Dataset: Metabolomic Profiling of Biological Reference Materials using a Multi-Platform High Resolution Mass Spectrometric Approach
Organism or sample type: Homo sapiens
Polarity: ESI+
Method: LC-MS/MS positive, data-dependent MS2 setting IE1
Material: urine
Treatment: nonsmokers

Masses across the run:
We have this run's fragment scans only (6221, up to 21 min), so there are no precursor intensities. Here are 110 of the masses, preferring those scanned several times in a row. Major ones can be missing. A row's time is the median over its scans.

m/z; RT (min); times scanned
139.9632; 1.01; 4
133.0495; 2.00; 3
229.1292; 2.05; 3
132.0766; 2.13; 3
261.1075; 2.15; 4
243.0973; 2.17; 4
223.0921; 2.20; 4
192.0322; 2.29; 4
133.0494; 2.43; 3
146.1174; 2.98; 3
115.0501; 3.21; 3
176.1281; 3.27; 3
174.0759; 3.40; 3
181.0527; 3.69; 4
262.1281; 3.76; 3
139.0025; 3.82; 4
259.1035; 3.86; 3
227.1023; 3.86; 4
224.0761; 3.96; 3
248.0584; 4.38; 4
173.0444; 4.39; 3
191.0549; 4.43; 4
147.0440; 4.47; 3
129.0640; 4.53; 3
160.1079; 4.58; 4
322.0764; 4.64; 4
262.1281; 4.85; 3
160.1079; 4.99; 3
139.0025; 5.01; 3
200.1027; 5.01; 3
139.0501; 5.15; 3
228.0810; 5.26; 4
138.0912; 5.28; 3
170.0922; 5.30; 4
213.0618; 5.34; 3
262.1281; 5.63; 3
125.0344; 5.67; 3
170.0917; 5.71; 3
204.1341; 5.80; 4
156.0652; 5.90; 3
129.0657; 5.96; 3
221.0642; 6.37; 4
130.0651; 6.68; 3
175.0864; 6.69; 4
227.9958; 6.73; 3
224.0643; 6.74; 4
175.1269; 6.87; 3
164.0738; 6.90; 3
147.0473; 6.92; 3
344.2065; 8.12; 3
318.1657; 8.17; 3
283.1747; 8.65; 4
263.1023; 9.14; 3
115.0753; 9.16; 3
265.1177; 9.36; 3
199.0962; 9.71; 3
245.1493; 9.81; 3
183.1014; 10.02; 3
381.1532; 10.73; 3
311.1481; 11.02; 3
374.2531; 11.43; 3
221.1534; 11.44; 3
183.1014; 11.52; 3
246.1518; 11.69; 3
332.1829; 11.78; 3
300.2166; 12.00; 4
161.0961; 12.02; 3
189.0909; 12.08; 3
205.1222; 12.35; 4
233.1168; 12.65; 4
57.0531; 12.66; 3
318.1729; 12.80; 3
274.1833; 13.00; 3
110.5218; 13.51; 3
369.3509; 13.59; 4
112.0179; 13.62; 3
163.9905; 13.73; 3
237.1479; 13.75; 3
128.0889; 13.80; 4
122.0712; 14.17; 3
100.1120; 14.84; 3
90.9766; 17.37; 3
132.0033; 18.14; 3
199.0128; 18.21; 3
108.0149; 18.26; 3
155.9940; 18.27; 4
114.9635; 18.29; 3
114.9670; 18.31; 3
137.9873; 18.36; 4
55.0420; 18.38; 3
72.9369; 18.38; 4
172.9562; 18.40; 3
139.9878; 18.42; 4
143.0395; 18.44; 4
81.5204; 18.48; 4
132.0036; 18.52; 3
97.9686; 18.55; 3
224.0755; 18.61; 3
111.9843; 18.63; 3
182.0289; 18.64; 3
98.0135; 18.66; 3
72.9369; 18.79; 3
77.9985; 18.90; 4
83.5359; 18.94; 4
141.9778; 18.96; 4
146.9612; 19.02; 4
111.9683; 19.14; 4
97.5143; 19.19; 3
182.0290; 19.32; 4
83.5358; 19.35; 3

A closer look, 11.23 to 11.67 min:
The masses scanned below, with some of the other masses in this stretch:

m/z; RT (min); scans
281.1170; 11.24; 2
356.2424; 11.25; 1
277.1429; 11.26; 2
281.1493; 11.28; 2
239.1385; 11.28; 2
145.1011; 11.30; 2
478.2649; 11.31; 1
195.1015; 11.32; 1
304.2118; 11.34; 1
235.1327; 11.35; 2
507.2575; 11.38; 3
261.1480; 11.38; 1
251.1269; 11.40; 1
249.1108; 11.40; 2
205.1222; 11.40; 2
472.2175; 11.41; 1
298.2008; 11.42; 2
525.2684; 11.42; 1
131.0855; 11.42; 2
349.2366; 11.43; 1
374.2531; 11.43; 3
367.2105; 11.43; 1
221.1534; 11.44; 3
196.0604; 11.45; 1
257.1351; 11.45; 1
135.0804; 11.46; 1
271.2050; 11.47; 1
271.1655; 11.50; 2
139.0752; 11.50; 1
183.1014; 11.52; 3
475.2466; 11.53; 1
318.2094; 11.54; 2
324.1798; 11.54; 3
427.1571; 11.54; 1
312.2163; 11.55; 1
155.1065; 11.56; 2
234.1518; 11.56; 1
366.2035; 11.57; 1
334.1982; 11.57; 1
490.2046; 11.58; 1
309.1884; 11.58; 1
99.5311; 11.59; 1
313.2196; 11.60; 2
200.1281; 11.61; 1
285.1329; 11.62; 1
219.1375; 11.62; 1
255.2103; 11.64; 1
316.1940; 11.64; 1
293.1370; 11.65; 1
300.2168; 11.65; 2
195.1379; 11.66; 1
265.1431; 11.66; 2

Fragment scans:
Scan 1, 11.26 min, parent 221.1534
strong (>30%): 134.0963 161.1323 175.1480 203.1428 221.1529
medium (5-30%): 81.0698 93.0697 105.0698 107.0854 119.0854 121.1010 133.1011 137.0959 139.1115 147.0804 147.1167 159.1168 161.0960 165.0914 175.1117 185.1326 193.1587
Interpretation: The ion is C14H21O2+.
Peak assignments: 81.0698 = C6H9+; 93.0697 = C7H9+; 105.0698 = C8H9+; 107.0854 = C8H11+; 119.0854 = C9H11+; 121.1010 = C9H13+; 133.1011 = C10H13+ (C4H8O2 lost); 137.0959 = C9H13O+ (C5H8O lost); 139.1115 = C9H15O+ (C5H6O lost); 147.0804 = C10H11O+ (C4H10O lost); 147.1167 = C11H15+ (C3H6O2 lost); 159.1168 = C12H15+ (C2H6O2 lost); 161.0960 = C11H13O+ (C3H8O lost); 161.1323 = C12H17+ (C2H4O2 lost); 165.0914 = C10H13O2+ (C4H8 lost); 175.1117 = C12H15O+ (C2H6O lost); 175.1480 = C13H19+ (CH2O2 lost); 185.1326 = C14H17+ (2 H2O lost); 193.1587 = C13H21O+ (CO lost); 203.1428 = C14H19O+ (H2O lost); 221.1529 = precursor
Chance of each structure for C14H20O2 [M+H]+: 2-[3]-ladderane ethanoic acid, O=C(O)CC1CCC2C(C1)C1C3CCC3C21: 0.10; other: 0.90

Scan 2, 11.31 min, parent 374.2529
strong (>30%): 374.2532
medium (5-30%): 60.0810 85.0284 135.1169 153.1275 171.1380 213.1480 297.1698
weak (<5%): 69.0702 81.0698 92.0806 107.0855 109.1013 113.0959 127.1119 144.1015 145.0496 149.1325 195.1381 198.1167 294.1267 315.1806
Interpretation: CAR 12:1;O2, C19H35NO6, [M+H]+; acylcarnitine by its class-specific fragments. The places of the oxygens and of any double bond are not determined.
Peak assignments: 60.0810 = C3H10N+; 69.0702 = C5H9+; 81.0698 = C6H9+; 85.0284 = C4H5O2+; 107.0855 = C8H11+; 109.1013 = C8H13+; 113.0959 = C7H13O+; 127.1119 = C8H15O+; 135.1169 = C10H15+; 144.1015 = C7H14NO2+; 145.0496 = C6H9O4+; 149.1325 = C11H17+; 153.1275 = C10H17O+; 171.1380 = C10H19O2+; 195.1381 = C12H19O2+; 213.1480 = C12H21O3+; 297.1698 = C16H25O5+; 315.1806 = C16H27O6+ (C3H9N lost); 374.2532 = precursor

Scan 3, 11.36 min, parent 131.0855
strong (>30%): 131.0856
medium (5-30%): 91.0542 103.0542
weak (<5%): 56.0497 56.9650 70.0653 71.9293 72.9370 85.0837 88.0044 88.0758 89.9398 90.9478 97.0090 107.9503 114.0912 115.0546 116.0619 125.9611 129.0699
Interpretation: The ion is C10H11+.
Peak assignments: 91.0542 = C7H7+ (C3H4 lost); 103.0542 = C8H7+ (C2H4 lost); 115.0546 = C9H7+ (CH4 lost); 116.0619 = C9H8+•; 131.0856 = precursor

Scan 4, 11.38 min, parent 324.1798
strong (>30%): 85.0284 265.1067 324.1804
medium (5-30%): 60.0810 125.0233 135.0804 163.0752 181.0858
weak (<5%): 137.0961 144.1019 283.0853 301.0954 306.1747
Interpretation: The ion is C17H26NO5+. Likely class: Fatty Acyls.
Peak assignments: 60.0810 = C3H10N+; 85.0284 = C4H5O2+; 125.0233 = C6H5O3+; 135.0804 = C9H11O+; 163.0752 = C10H11O2+; 181.0858 = C10H13O3+; 265.1067 = C14H17O5+ (C3H9N lost); 324.1804 = precursor

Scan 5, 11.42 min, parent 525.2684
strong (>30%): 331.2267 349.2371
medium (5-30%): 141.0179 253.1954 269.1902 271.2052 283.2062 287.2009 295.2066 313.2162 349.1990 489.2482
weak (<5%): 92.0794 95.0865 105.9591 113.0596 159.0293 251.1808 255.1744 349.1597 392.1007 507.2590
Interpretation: Likely formula C27H40O10 ([M+H]+, ion C27H41O10+). Likely class: Steroids and steroid derivatives.
Peak assignments: 141.0179 = C6H5O4+; 253.1954 = C19H25+; 269.1902 = C19H25O+; 271.2052 = C19H27O+; 283.2062 = C20H27O+; 287.2009 = C19H27O2+; 313.2162 = C21H29O2+; 331.2267 = C21H31O3+; 349.2371 = C21H33O4+; 489.2482 = C27H37O8+ (2 H2O lost); 507.2590 = C27H39O9+ (H2O lost)
Chance of each structure for C27H42O11 [M+H-H2O]+: Cortolone-3-glucuronide, CC12CC(OC3OC(C(=O)O)C(O)C(O)C3O)CCC1CCC1C2C(=O)CC2(C)C1CCC2(O)C(O)CO: 0.10; other: 0.90

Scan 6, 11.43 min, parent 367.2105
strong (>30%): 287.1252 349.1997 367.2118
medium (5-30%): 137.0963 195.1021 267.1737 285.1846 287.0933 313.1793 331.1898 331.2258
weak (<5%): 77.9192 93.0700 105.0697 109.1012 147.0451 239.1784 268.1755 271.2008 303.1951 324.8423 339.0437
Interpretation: Neutral losses: H2O to 349.1997, 2 H2O to 331.1898, 3 H2O to 313.1793. Low-mass fragments fit 137.0963 C9H13O+.

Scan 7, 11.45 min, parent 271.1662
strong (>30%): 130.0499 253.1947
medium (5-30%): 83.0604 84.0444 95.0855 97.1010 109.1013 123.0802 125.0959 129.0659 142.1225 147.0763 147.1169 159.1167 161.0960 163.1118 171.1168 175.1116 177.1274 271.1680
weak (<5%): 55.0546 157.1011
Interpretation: A weak lead: FA 8:1 amide of glutamine, C13H22N2O4, [M+H]+.
Peak assignments: 55.0546 = C4H7+; 83.0604 = C4H7N2+; 84.0444 = C4H6NO+; 95.0855 = C7H11+; 97.1010 = C7H13+; 109.1013 = C8H13+; 123.0802 = C8H11O+; 125.0959 = C8H13O+; 129.0659 = C5H9N2O2+; 130.0499 = C5H8NO3+; 142.1225 = C8H16NO+; 147.0763 = C5H11N2O3+; 147.1169 = C11H15+; 157.1011 = C12H13+; 159.1167 = C12H15+; 161.0960 = C11H13O+; 163.1118 = C11H15O+; 175.1116 = C12H15O+; 177.1274 = C12H17O+ (CH6N2O3 lost); 271.1680 = precursor

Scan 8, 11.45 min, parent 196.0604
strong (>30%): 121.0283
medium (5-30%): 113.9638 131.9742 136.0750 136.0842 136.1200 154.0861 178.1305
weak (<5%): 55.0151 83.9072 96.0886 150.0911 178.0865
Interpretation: Tentative composition C9H10NO4+. This spectrum alone may not be enough to confirm it.
Peak assignments: 121.0283 = C7H5O2+ (C2H5NO2 lost)

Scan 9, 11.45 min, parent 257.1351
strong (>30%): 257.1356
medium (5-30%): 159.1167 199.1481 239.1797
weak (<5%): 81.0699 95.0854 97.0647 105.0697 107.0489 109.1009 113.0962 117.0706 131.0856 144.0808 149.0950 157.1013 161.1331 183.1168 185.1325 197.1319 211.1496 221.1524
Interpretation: Low-mass fragments fit 159.1167 C12H15+, 157.1013 C12H13+, 131.0856 C10H11+, 113.0962 C7H13O+, 105.0697 C8H9+, 95.0854 C7H11+, 81.0699 C6H9+.

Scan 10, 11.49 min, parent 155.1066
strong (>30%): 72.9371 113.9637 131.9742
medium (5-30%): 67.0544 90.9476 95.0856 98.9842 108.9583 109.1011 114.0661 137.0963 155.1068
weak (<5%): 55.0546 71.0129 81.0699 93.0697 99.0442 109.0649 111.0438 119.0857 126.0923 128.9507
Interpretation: Likely formula C9H14O2 ([M+H]+, ion C9H15O2+). Some main peaks are unassigned, so the spectrum may be mixed.

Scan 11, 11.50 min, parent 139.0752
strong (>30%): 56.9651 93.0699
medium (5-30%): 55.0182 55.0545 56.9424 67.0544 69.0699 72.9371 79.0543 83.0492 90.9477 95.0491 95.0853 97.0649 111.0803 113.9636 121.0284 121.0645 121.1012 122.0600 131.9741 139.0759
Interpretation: The ion is C8H11O2+.

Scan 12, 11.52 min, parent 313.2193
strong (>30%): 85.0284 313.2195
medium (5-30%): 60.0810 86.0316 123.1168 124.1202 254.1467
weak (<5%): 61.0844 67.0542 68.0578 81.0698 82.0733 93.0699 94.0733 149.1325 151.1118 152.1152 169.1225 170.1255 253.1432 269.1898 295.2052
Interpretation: A weak lead: CAR 10:2, C17H29NO4, [M+H]+. The selected precursor is its M+1 isotope peak.

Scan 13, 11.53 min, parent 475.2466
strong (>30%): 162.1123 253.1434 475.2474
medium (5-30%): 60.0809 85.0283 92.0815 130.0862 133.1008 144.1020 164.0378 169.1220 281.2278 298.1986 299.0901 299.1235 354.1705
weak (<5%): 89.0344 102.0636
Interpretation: Likely formula C22H38N2O7S ([M+H]+, ion C22H39N2O7S+). This scan alone may not settle the call.
Peak assignments: 60.0809 = C3H10N+; 85.0283 = C4H5O2+; 89.0344 = C2H5N2O2+; 130.0862 = C6H12NO2+; 133.1008 = C10H13+; 144.1020 = C7H14NO2+; 162.1123 = C7H16NO3+; 164.0378 = C5H10NO3S+; 169.1220 = C10H17O2+; 253.1434 = C14H21O4+; 299.0901 = C9H19N2O7S+; 299.1235 = C13H19N2O6+; 475.2474 = precursor
Chance of each structure for C22H38N2O7S [M+H]+: CCCCCC=CC(CC(=O)OC(CC(=O)[O-])C[N+](C)(C)C)SCC(NC(C)=O)C(=O)O (in silico): 0.08; CCCCCC=CC(CC(=O)OC(CCC(=O)[O-])[N+](C)(C)C)SCC(NC(C)=O)C(=O)O (in silico): 0.04; other: 0.88

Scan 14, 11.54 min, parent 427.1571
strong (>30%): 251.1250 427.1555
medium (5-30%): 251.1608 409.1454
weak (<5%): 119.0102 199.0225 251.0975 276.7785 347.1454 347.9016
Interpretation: Likely formula C18H28O10 ([M+Na]+, ion C18H28NaO10+).
Peak assignments: 119.0102 = C5H4NaO2+; 251.1250 = C12H20NaO4+; 251.1608 = C13H24NaO3+; 347.1454 = C17H24NaO6+ (CH4O4 lost); 409.1454 = C18H26NaO9+ (H2O lost); 427.1555 = precursor

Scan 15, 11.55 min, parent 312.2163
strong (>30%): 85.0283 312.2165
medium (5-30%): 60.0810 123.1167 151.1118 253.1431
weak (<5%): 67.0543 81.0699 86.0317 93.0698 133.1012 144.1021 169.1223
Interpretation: CAR 10:2, C17H29NO4, [M+H]+; acylcarnitine by its class-specific fragments.
Peak assignments: 60.0810 = C3H10N+; 67.0543 = C5H7+; 81.0699 = C6H9+; 85.0283 = C4H5O2+; 93.0698 = C7H9+; 123.1167 = C9H15+; 151.1118 = C10H15O+; 169.1223 = C10H17O2+; 253.1431 = C14H21O4+ (C3H9N lost); 312.2165 = precursor

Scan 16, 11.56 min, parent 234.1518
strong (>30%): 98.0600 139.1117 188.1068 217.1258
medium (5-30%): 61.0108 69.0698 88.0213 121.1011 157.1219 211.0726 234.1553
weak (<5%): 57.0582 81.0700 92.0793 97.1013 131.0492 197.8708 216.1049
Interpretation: Neutral losses: NH3 to 217.1258. Low-mass fragments fit 157.1219 C9H17O2+, 69.0698 C5H9+.

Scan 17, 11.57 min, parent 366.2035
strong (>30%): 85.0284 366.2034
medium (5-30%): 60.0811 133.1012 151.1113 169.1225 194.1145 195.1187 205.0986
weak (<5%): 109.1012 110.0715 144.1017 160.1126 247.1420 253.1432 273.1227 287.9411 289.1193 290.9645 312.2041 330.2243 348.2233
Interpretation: Low-mass fragments fit 169.1225 C10H17O2+, 160.1126 C11H14N+, 151.1113 C10H15O+, 144.1017 C7H14NO2+, 133.1012 C10H13+, 109.1012 C8H13+, 85.0284 C4H5O2+, 60.0811 C3H10N+. Ranked ion formulas (unconfirmed): C16H33NO6P+ 0.09.

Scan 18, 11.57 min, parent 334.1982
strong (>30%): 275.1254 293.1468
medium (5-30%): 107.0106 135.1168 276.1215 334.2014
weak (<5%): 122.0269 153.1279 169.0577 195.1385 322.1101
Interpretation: Comes out with scan 15, and together they fit one molecule, C17H29NO4, as [M+H]+ there and [M+Na]+ here. Likely the lipid CAR 10:2 (C17H29NO4, [M+Na]+). This ion alone may not settle the call.
Peak assignments: 107.0106 = C4H4NaO2+; 135.1168 = C10H15+; 195.1385 = C12H19O2+; 275.1254 = C14H20NaO4+ (C3H9N lost); 276.1215 = C13H19NNaO4+ (C4H10 lost); 334.2014 = precursor

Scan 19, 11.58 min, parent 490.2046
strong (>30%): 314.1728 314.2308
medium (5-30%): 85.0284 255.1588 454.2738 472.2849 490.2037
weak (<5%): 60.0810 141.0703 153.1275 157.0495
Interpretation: Neutral losses: C6H8O6 to 314.1728. Low-mass fragments fit 85.0284 C4H5O2+.

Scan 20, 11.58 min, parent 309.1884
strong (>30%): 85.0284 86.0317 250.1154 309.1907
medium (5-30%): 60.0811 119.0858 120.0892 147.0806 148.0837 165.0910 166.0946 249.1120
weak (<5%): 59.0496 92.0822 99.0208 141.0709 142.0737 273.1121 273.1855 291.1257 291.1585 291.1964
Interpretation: The ion is C17H26NO4+. The selected precursor is its M+1 isotope peak.

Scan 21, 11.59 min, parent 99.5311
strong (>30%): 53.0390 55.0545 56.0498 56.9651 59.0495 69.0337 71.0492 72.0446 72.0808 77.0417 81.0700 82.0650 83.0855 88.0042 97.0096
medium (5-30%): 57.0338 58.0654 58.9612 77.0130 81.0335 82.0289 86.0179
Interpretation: Unknown.

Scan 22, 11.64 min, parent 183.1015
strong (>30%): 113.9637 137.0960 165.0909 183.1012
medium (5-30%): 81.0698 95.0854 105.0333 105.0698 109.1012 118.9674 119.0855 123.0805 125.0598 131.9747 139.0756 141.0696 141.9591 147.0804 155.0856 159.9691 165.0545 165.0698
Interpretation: Likely formula C10H14O3 ([M+H]+, ion C10H15O3+).
Peak assignments: 81.0698 = C6H9+; 95.0854 = C7H11+ (C3H4O3 lost); 105.0333 = C7H5O+; 105.0698 = C8H9+ (C2H6O3 lost); 109.1012 = C8H13+ (C2H2O3 lost); 119.0855 = C9H11+ (CH2O2 + H2O lost); 123.0805 = C8H11O+ (C2H4O2 lost); 125.0598 = C7H9O2+ (C3H6O lost); 137.0960 = C9H13O+ (CH2O2 lost); 139.0756 = C8H11O2+ (C2H4O lost); 147.0804 = C10H11O+ (2 H2O lost); 165.0909 = C10H13O2+ (H2O lost); 183.1012 = precursor

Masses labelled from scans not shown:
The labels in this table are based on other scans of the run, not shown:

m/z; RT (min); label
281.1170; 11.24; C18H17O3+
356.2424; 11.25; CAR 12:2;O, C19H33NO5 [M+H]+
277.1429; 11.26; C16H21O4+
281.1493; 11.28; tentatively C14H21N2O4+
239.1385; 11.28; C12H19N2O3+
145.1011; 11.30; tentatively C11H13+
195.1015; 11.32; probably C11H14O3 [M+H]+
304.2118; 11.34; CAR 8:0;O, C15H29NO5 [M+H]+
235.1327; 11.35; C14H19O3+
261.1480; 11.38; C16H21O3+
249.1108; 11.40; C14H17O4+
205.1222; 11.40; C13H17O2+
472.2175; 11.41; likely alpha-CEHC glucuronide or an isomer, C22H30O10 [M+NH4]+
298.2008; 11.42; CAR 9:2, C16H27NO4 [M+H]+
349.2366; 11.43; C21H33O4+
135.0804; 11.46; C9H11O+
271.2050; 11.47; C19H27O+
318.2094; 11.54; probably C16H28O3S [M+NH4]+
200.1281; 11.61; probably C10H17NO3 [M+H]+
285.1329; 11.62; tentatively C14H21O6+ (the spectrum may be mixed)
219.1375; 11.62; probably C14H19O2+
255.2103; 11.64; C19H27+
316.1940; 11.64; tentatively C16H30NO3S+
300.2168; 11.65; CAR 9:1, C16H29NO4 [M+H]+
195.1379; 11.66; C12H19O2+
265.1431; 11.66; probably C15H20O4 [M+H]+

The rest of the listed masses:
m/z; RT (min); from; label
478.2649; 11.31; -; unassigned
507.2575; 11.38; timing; probably [M+H-H2O]+ of the molecule that gives 525.2684 (C27H40O10)
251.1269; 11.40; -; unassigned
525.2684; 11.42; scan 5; probably C27H40O10 [M+H]+
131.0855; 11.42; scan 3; C10H11+
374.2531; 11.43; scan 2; CAR 12:1;O2, C19H35NO6 [M+H]+
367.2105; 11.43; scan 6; unassigned
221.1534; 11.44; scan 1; C14H21O2+
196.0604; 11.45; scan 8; tentatively C9H10NO4+
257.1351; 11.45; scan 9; unassigned
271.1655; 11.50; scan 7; tentatively FA 8:1 amide of glutamine, C13H22N2O4 [M+H]+
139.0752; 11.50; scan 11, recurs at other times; probably C8H11O2+ (perhaps background, or a peak's tail)
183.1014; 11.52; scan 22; probably C10H14O3 [M+H]+
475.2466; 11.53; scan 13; probably C22H38N2O7S [M+H]+
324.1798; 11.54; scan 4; C17H26NO5+
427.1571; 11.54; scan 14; probably C18H28O10 [M+Na]+
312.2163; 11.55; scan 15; CAR 10:2, C17H29NO4 [M+H]+
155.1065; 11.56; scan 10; probably C9H14O2 [M+H]+ (the spectrum may be mixed)
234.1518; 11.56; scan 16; unassigned
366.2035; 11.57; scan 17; unassigned
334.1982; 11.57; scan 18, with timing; probably [M+Na]+ of the molecule that gives 312.2163 (CAR 10:2)
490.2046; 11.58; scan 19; unassigned
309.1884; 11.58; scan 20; perhaps an isotope peak of C17H26NO4+
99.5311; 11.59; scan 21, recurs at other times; unassigned (perhaps background, or a peak's tail)
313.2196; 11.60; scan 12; perhaps an isotope peak of C17H30NO4+
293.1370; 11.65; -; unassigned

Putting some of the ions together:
- At 11.42 min, 2 masses probably come from one molecule, C27H40O10: 525.2684 [M+H]+ and 507.2575 [M+H-H2O]+.
- At 11.55 min, 2 masses probably come from one molecule, CAR 10:2 (C17H29NO4): 312.2163 [M+H]+ and 334.1982 [M+Na]+.